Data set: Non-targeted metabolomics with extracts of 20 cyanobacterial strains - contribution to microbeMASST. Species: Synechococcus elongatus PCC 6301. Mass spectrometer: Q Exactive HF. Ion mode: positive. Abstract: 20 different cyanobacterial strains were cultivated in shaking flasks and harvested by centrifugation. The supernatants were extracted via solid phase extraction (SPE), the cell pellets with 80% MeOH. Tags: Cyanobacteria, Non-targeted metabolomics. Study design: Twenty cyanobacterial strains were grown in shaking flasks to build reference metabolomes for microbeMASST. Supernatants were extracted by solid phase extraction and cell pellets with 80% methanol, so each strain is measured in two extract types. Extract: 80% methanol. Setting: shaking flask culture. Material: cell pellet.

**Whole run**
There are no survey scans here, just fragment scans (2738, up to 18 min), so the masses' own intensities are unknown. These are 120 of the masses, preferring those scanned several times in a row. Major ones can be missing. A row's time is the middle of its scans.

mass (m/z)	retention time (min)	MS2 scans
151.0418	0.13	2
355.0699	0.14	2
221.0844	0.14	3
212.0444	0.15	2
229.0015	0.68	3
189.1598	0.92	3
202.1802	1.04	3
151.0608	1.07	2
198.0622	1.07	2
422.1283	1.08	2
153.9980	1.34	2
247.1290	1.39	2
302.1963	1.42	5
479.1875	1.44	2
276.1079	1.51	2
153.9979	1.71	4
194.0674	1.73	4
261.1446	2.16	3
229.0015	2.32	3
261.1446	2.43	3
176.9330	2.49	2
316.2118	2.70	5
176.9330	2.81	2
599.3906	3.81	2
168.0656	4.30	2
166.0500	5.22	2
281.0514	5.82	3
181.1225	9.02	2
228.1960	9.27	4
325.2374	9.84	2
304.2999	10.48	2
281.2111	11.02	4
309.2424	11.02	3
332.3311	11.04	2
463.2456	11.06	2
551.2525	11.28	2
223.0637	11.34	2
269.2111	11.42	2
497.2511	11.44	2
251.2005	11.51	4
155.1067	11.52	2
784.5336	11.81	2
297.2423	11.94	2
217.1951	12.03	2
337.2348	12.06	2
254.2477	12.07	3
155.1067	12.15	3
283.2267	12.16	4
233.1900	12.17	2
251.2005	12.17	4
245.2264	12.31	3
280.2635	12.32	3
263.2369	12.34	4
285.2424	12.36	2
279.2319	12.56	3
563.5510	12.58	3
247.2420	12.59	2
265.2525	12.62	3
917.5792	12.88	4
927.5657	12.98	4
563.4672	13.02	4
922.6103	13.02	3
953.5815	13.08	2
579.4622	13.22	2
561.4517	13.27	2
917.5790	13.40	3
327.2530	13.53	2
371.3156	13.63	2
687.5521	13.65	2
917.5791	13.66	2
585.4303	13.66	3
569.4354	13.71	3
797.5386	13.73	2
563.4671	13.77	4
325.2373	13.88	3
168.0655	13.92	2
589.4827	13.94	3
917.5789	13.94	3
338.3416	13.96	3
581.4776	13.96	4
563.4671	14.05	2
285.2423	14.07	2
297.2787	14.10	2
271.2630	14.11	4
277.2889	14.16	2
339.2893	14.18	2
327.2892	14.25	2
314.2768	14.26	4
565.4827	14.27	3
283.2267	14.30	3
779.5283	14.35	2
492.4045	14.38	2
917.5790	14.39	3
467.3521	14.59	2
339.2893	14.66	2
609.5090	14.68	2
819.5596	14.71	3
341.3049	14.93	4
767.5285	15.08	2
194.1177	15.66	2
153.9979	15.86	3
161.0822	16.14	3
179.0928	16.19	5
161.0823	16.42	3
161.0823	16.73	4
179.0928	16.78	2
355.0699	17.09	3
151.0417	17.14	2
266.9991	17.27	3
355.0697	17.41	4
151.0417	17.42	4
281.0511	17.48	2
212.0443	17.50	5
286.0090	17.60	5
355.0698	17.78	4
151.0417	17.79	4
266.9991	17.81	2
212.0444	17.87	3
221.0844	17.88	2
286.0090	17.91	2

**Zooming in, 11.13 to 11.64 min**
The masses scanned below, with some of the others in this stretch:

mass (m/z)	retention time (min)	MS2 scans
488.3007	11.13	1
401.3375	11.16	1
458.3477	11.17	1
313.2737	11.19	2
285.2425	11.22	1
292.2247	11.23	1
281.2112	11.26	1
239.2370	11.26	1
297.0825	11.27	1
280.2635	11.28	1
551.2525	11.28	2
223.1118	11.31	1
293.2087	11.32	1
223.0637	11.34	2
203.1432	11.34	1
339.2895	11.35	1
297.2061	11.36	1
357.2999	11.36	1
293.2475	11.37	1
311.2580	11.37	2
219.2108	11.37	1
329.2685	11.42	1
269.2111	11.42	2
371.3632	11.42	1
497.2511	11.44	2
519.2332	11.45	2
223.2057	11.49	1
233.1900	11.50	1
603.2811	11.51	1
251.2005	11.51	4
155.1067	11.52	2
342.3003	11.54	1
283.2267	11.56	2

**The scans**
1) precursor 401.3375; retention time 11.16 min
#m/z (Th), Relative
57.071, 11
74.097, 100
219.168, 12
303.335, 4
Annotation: Best ion formula, uncertain: C22H45N2O4+. Another ion of the same compound would help confirm this. (p = 0.73).
Annotated peaks: 74.097 C4H12N+; 57.071 C4H9+

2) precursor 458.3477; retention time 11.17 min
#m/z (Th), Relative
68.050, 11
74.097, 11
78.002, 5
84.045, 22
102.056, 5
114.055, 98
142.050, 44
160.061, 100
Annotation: Small ions: 142.050 C6H8NO3+, 114.055 C5H8NO2+, 84.045 C4H6NO+, 74.097 C4H12N+, 68.050 C4H6N+.

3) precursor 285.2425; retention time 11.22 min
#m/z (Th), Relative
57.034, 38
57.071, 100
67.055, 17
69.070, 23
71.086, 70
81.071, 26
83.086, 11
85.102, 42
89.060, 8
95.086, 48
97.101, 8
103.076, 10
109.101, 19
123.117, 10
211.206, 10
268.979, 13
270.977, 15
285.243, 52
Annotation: Ion C17H33O3+, likely [M+H-H2O]+ of C17H34O4; structure open. (p = 0.86). Likely class: Glycerolipids.
Annotated peaks: 285.243 C17H33O3+ (precursor); 211.206 C14H27O+ (C3H6O2 lost); 123.117 C9H15+; 109.101 C8H13+; 103.076 C5H11O2+; 97.101 C7H13+; 95.086 C7H11+; 85.102 C6H13+; 83.086 C6H11+; 81.071 C6H9+; 71.086 C5H11+; 69.070 C5H9+; 67.055 C5H7+; 57.071 C4H9+; 57.034 C3H5O+

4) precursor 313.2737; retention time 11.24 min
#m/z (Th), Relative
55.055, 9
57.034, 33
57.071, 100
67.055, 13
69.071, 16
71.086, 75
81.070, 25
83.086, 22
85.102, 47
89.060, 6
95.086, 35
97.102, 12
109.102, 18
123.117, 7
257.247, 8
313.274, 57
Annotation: Probably MG 16:0, C19H38O4, as [M+H-H2O]+. (p = 0.84).
Annotated peaks: 313.274 C19H37O3+ (precursor); 257.247 C16H33O2+ (C3H4O lost); 123.117 C9H15+; 109.102 C8H13+; 97.102 C7H13+; 95.086 C7H11+; 85.102 C6H13+; 83.086 C6H11+; 81.070 C6H9+; 71.086 C5H11+; 69.071 C5H9+; 67.055 C5H7+; 57.071 C4H9+; 57.034 C3H5O+; 55.055 C4H7+

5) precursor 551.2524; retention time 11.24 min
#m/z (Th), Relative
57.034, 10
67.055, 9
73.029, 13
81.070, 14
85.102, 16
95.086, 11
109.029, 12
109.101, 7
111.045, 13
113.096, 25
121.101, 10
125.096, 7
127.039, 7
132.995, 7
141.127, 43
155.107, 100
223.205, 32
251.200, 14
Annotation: Small ions: 155.107 C9H15O2+, 141.127 C9H17O+, 125.096 C8H13O+, 121.101 C9H13+, 113.096 C7H13O+, 111.045 C6H7O2+, 109.101 C8H13+, 109.029 C6H5O2+, 95.086 C7H11+, 85.102 C6H13+, 81.070 C6H9+, 73.029 C3H5O2+, 67.055 C5H7+.

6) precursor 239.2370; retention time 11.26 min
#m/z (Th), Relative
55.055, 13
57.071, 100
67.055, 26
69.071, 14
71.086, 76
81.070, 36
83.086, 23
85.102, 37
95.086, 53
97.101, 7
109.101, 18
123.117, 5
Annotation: Composition C16H31O+; not identified further. (p = 1.00). Likely class: Fatty Acyls.
Annotated peaks: 123.117 C9H15+; 109.101 C8H13+; 97.101 C7H13+; 95.086 C7H11+; 85.102 C6H13+; 83.086 C6H11+; 81.070 C6H9+; 71.086 C5H11+; 69.071 C5H9+; 67.055 C5H7+; 57.071 C4H9+; 55.055 C4H7+

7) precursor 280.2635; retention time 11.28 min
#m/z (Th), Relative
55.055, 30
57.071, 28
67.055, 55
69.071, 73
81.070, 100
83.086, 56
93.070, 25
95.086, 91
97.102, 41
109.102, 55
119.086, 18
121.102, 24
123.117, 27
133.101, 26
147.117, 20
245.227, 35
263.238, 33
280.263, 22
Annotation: A weak lead: FA 18:2 amide, C18H33NO, [M+H]+. (p = 0.66).
Annotated peaks: 280.263 C18H34NO+ (precursor); 263.238 C18H31O+ (NH3 lost); 245.227 C18H29+ (H2O + NH3 lost); 147.117 C11H15+; 133.101 C10H13+; 123.117 C9H15+; 121.102 C9H13+; 119.086 C9H11+; 109.102 C8H13+; 97.102 C7H13+; 95.086 C7H11+; 93.070 C7H9+; 83.086 C6H11+; 81.070 C6H9+; 69.071 C5H9+; 67.055 C5H7+; 57.071 C4H9+; 55.055 C4H7+

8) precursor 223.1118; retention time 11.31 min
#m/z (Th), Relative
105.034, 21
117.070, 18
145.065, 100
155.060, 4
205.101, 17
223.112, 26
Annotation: Composition C16H15O+; not identified further. May be an in-source fragment. (p = 1.00).
Annotated peaks: 223.112 C16H15O+ (precursor); 205.101 C16H13+ (H2O lost); 145.065 C10H9O+ (C6H6 lost); 117.070 C9H9+; 105.034 C7H5O+

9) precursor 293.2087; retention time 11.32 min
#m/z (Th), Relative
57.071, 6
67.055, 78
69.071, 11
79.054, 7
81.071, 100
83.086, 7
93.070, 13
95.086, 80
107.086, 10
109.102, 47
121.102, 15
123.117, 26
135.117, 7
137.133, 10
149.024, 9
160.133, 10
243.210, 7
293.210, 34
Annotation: A weak lead: FA 16:1;O, C16H30O3, [M+Na]+. Another ion of the same compound would help confirm this. (p = 0.52).
Annotated peaks: 293.210 C16H30NaO3+ (precursor); 137.133 C10H17+; 135.117 C10H15+; 123.117 C9H15+; 121.102 C9H13+; 109.102 C8H13+; 107.086 C8H11+; 95.086 C7H11+; 93.070 C7H9+; 83.086 C6H11+; 81.071 C6H9+; 79.054 C6H7+; 69.071 C5H9+; 67.055 C5H7+; 57.071 C4H9+

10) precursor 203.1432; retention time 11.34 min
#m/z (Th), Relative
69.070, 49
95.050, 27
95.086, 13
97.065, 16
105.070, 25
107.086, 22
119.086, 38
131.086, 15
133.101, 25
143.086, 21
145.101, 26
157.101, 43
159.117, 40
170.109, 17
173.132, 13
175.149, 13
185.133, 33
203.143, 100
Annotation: Composition C14H19O+; not identified further. (p = 1.00).
Annotated peaks: 203.143 C14H19O+ (precursor); 185.133 C14H17+ (H2O lost); 175.149 C13H19+ (CO lost); 173.132 C13H17+ (CH2O lost); 170.109 C13H14+•; 159.117 C12H15+ (C2H4O lost); 157.101 C12H13+ (C2H6O lost); 145.101 C11H13+ (C3H6O lost); 143.086 C11H11+ (C3H8O lost); 133.101 C10H13+ (C4H6O lost); 131.086 C10H11+ (C4H8O lost); 119.086 C9H11+ (C5H8O lost); 107.086 C8H11+ (C6H8O lost); 105.070 C8H9+ (C6H10O lost); 97.065 C6H9O+; 95.086 C7H11+; 95.050 C6H7O+; 69.070 C5H9+

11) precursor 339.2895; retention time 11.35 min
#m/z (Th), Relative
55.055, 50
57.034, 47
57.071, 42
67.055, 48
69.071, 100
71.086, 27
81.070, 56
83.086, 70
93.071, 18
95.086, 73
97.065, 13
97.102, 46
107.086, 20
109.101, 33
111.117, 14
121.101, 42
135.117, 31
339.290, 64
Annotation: Composition C21H39O3+; not identified further. (p = 1.00). Likely class: Glycerolipids.
Annotated peaks: 339.290 C21H39O3+ (precursor); 135.117 C10H15+; 121.101 C9H13+; 111.117 C8H15+; 109.101 C8H13+; 107.086 C8H11+; 97.102 C7H13+; 97.065 C6H9O+; 95.086 C7H11+; 93.071 C7H9+; 83.086 C6H11+; 81.070 C6H9+; 71.086 C5H11+; 69.071 C5H9+; 67.055 C5H7+; 57.071 C4H9+; 57.034 C3H5O+; 55.055 C4H7+

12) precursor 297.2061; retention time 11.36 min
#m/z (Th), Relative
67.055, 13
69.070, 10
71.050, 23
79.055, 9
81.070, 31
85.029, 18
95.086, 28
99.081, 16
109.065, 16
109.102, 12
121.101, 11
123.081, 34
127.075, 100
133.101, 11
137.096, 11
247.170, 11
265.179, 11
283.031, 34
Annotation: Best ion formula, uncertain: C17H29O4+. (p = 0.82).
Annotated peaks: 247.170 C16H23O2+; 137.096 C9H13O+; 133.101 C10H13+; 127.075 C7H11O2+; 123.081 C8H11O+; 121.101 C9H13+; 109.102 C8H13+; 109.065 C7H9O+; 99.081 C6H11O+; 95.086 C7H11+; 85.029 C4H5O2+; 81.070 C6H9+; 79.055 C6H7+; 71.050 C4H7O+; 69.070 C5H9+; 67.055 C5H7+

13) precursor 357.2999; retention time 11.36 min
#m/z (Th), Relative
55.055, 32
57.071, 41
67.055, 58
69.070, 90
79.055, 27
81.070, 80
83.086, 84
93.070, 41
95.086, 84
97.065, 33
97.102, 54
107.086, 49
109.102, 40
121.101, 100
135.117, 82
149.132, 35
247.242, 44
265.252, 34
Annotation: Lipid MG 18:1 (C21H40O4, [M+H]+); chains and positions are not fixed. (p = 0.98).
Annotated peaks: 247.242 C18H31+; 149.132 C11H17+; 135.117 C10H15+; 121.101 C9H13+; 109.102 C8H13+; 107.086 C8H11+; 97.102 C7H13+; 97.065 C6H9O+; 95.086 C7H11+; 93.070 C7H9+; 83.086 C6H11+; 81.070 C6H9+; 79.055 C6H7+; 69.070 C5H9+; 67.055 C5H7+; 57.071 C4H9+; 55.055 C4H7+

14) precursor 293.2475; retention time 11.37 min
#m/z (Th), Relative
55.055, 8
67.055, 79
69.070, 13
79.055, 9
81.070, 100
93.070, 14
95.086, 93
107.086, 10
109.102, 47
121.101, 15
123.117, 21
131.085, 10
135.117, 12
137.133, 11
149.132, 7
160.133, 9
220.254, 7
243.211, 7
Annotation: A weak lead: FA 18:3 methyl ester, C19H32O2, [M+H]+. (p = 0.84).
Annotated peaks: 243.211 C18H27+; 149.132 C11H17+; 137.133 C10H17+; 135.117 C10H15+; 131.085 C10H11+; 123.117 C9H15+; 121.101 C9H13+; 109.102 C8H13+; 107.086 C8H11+; 95.086 C7H11+; 93.070 C7H9+; 81.070 C6H9+; 79.055 C6H7+; 69.070 C5H9+; 67.055 C5H7+; 55.055 C4H7+

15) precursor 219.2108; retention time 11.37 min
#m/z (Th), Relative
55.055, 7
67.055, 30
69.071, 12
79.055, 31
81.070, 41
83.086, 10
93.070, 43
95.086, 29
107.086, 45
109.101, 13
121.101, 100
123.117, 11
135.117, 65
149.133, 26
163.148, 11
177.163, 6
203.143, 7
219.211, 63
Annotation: Composition C16H27+; not identified further. (p = 1.00).
Annotated peaks: 219.211 C16H27+ (precursor); 163.148 C12H19+ (C4H8 lost); 149.133 C11H17+ (C5H10 lost); 135.117 C10H15+ (C6H12 lost); 123.117 C9H15+ (C7H12 lost); 121.101 C9H13+ (C7H14 lost); 109.101 C8H13+; 107.086 C8H11+; 95.086 C7H11+; 93.070 C7H9+; 83.086 C6H11+; 81.070 C6H9+; 79.055 C6H7+; 69.071 C5H9+; 67.055 C5H7+; 55.055 C4H7+

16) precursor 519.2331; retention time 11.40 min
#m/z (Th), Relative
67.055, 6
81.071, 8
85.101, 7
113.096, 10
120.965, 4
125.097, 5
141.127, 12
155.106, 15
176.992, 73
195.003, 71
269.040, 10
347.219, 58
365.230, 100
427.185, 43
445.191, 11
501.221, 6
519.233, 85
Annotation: Composition C22H41NaO10P+; not identified further.

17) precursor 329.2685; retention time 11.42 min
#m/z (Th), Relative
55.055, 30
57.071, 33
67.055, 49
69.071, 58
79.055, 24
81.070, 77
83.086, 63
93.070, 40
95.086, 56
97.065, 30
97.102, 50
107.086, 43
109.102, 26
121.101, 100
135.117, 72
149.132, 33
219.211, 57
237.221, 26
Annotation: Lipid MG 16:1 (C19H36O4, [M+H]+); chains and positions are not fixed. (p = 0.98).
Annotated peaks: 237.221 C16H29O+ (C3H8O3 lost); 219.211 C16H27+; 149.132 C11H17+; 135.117 C10H15+; 121.101 C9H13+; 109.102 C8H13+; 107.086 C8H11+; 97.102 C7H13+; 97.065 C6H9O+; 95.086 C7H11+; 93.070 C7H9+; 83.086 C6H11+; 81.070 C6H9+; 79.055 C6H7+; 69.071 C5H9+; 67.055 C5H7+; 57.071 C4H9+; 55.055 C4H7+

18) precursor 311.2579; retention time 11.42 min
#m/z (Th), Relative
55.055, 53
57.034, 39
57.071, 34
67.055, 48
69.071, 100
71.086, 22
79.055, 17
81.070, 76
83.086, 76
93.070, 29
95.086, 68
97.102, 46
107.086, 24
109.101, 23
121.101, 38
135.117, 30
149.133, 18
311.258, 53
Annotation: Composition C19H35O3+; not identified further. (p = 1.00). Likely class: Glycerolipids.
Annotated peaks: 311.258 C19H35O3+ (precursor); 149.133 C11H17+; 135.117 C10H15+; 121.101 C9H13+; 109.101 C8H13+; 107.086 C8H11+; 97.102 C7H13+; 95.086 C7H11+; 93.070 C7H9+; 83.086 C6H11+; 81.070 C6H9+; 79.055 C6H7+; 71.086 C5H11+; 69.071 C5H9+; 67.055 C5H7+; 57.071 C4H9+; 57.034 C3H5O+; 55.055 C4H7+

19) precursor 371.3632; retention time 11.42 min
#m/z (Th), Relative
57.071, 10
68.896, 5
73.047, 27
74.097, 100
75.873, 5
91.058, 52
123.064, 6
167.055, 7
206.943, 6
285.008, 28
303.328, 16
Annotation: Small ions: 74.097 C4H12N+, 57.071 C4H9+.

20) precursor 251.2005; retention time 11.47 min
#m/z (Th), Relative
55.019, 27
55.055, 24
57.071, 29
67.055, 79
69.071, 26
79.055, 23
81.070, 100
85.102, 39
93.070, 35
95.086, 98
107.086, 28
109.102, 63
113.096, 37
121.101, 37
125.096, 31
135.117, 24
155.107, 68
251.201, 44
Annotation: Composition C16H27O2+; not identified further. (p = 1.00).
Annotated peaks: 251.201 C16H27O2+ (precursor); 155.107 C9H15O2+ (C7H12 lost); 135.117 C10H15+; 125.096 C8H13O+; 121.101 C9H13+; 113.096 C7H13O+; 109.102 C8H13+; 107.086 C8H11+; 95.086 C7H11+; 93.070 C7H9+; 85.102 C6H13+; 81.070 C6H9+; 79.055 C6H7+; 69.071 C5H9+; 67.055 C5H7+; 57.071 C4H9+; 55.055 C4H7+; 55.019 C3H3O+

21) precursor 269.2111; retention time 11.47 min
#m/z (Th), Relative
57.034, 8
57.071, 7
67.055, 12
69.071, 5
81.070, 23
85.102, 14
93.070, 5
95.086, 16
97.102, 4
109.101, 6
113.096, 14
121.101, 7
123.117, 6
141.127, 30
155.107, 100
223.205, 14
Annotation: Composition C16H29O3+; not identified further. (p = 0.99).
Annotated peaks: 155.107 C9H15O2+; 141.127 C9H17O+; 123.117 C9H15+; 121.101 C9H13+; 113.096 C7H13O+; 109.101 C8H13+; 97.102 C7H13+; 95.086 C7H11+; 93.070 C7H9+; 85.102 C6H13+; 81.070 C6H9+; 69.071 C5H9+; 67.055 C5H7+; 57.071 C4H9+; 57.034 C3H5O+

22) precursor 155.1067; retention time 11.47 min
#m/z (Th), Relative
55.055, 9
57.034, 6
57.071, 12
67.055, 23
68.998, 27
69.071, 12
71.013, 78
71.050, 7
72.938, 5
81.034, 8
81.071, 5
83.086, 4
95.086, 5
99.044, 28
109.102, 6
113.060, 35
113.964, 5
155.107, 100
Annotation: Composition C9H15O2+; not identified further. (p = 0.99).
Annotated peaks: 155.107 C9H15O2+ (precursor); 113.060 C6H9O2+ (C3H6 lost); 109.102 C8H13+ (CH2O2 lost); 99.044 C5H7O2+ (C4H8 lost); 95.086 C7H11+ (C2H4O2 lost); 83.086 C6H11+ (C3H4O2 lost); 81.071 C6H9+ (C3H6O2 lost); 81.034 C5H5O+ (C4H10O lost); 71.050 C4H7O+ (C5H8O lost); 71.013 C3H3O2+ (C6H12 lost); 69.071 C5H9+ (C4H6O2 lost); 68.998 C3HO2+ (C6H14 lost); 67.055 C5H7+ (C4H8O2 lost); 57.071 C4H9+ (C5H6O2 lost); 57.034 C3H5O+ (C6H10O lost); 55.055 C4H7+

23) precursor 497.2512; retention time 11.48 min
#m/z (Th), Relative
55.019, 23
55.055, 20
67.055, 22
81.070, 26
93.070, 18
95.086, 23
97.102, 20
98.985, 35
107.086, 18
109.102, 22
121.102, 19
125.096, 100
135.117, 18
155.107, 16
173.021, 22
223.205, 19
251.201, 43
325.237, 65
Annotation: A weak lead: LPG 16:2;O, C22H41O10P, [M+H]+. A better scan would help confirm this. (p = 0.72).
Annotated peaks: 251.201 C16H27O2+; 223.205 C15H27O+; 173.021 C3H10O6P+; 155.107 C9H15O2+; 135.117 C10H15+; 125.096 C8H13O+; 121.102 C9H13+; 109.102 C8H13+; 107.086 C8H11+; 98.985 H4O4P+; 97.102 C7H13+; 95.086 C7H11+; 93.070 C7H9+; 81.070 C6H9+; 67.055 C5H7+; 55.055 C4H7+; 55.019 C3H3O+

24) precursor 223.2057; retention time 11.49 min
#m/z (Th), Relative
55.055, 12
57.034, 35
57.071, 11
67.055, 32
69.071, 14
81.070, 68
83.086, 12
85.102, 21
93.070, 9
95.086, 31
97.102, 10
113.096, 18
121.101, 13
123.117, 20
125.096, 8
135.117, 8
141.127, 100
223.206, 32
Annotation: Composition C15H27O+; not identified further. (p = 1.00).
Annotated peaks: 223.206 C15H27O+ (precursor); 141.127 C9H17O+ (C6H10 lost); 135.117 C10H15+ (C5H12O lost); 125.096 C8H13O+ (C7H14 lost); 123.117 C9H15+; 121.101 C9H13+; 113.096 C7H13O+; 97.102 C7H13+; 95.086 C7H11+; 93.070 C7H9+; 85.102 C6H13+; 83.086 C6H11+; 81.070 C6H9+; 69.071 C5H9+; 67.055 C5H7+; 57.071 C4H9+; 57.034 C3H5O+; 55.055 C4H7+

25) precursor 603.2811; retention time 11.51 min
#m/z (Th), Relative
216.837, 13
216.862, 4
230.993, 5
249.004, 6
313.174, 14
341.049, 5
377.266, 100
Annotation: Composition C27H48NaO11S+; not identified further.

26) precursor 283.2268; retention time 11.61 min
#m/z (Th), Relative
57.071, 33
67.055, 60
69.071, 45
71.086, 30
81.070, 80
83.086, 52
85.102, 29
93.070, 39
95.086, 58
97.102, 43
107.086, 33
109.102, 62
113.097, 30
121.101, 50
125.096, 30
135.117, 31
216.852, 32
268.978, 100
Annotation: Composition C17H31O3+; not identified further. (p = 0.99).
Annotated peaks: 135.117 C10H15+; 125.096 C8H13O+; 121.101 C9H13+; 113.097 C7H13O+; 109.102 C8H13+; 107.086 C8H11+; 97.102 C7H13+; 95.086 C7H11+; 93.070 C7H9+; 85.102 C6H13+; 83.086 C6H11+; 81.070 C6H9+; 71.086 C5H11+; 69.071 C5H9+; 67.055 C5H7+; 57.071 C4H9+

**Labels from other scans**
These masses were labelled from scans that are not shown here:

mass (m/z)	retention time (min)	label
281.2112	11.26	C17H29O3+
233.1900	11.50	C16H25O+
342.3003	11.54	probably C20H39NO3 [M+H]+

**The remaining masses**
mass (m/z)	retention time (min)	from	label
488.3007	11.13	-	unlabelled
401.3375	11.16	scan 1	tentatively C22H45N2O4+
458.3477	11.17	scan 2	unlabelled
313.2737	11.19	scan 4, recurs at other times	likely MG 16:0, C19H38O4 [M+H-H2O]+ (perhaps background, or a peak's tail)
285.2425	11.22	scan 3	probably C17H34O4 [M+H-H2O]+
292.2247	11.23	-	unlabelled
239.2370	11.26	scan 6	C16H31O+
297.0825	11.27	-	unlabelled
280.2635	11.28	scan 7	tentatively FA 18:2 amide, C18H33NO [M+H]+
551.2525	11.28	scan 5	unlabelled
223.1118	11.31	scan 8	C16H15O+
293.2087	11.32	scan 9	tentatively FA 16:1;O, C16H30O3 [M+Na]+
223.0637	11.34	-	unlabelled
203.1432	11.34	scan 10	C14H19O+
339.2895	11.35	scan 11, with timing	probably [M+H-H2O]+ of the molecule that gives 357.2999 (MG 18:1)
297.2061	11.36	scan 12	tentatively C17H29O4+
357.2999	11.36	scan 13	MG 18:1, C21H40O4 [M+H]+
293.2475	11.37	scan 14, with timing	tentatively FA 18:3 methyl ester, C19H32O2 [M+H]+, though it may just be [M+H-2H2O]+ of the molecule that gives 329.2685 (MG 16:1)
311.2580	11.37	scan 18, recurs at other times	C19H35O3+ (perhaps background, or a peak's tail)
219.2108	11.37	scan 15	C16H27+
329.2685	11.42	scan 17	MG 16:1, C19H36O4 [M+H]+
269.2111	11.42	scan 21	C16H29O3+
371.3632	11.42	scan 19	unlabelled
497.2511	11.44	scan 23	tentatively LPG 16:2;O, C22H41O10P [M+H]+
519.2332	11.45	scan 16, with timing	probably [M+Na]+ of the molecule that gives 497.2511 (tentatively LPG 16:2;O)
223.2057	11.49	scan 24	C15H27O+
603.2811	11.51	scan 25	probably C27H48NaO11S+
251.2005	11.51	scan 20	C16H27O2+
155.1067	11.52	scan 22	C9H15O2+
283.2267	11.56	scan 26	C17H31O3+

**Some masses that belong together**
- At 11.36 min, 2 masses probably come from one molecule, MG 18:1 (C21H40O4): 357.2999 [M+H]+ and 339.2895 [M+H-H2O]+.
- At 11.44 min, 2 masses probably come from one molecule, tentatively LPG 16:2;O (C22H41O10P): 497.2511 [M+H]+ and 519.2332 [M+Na]+.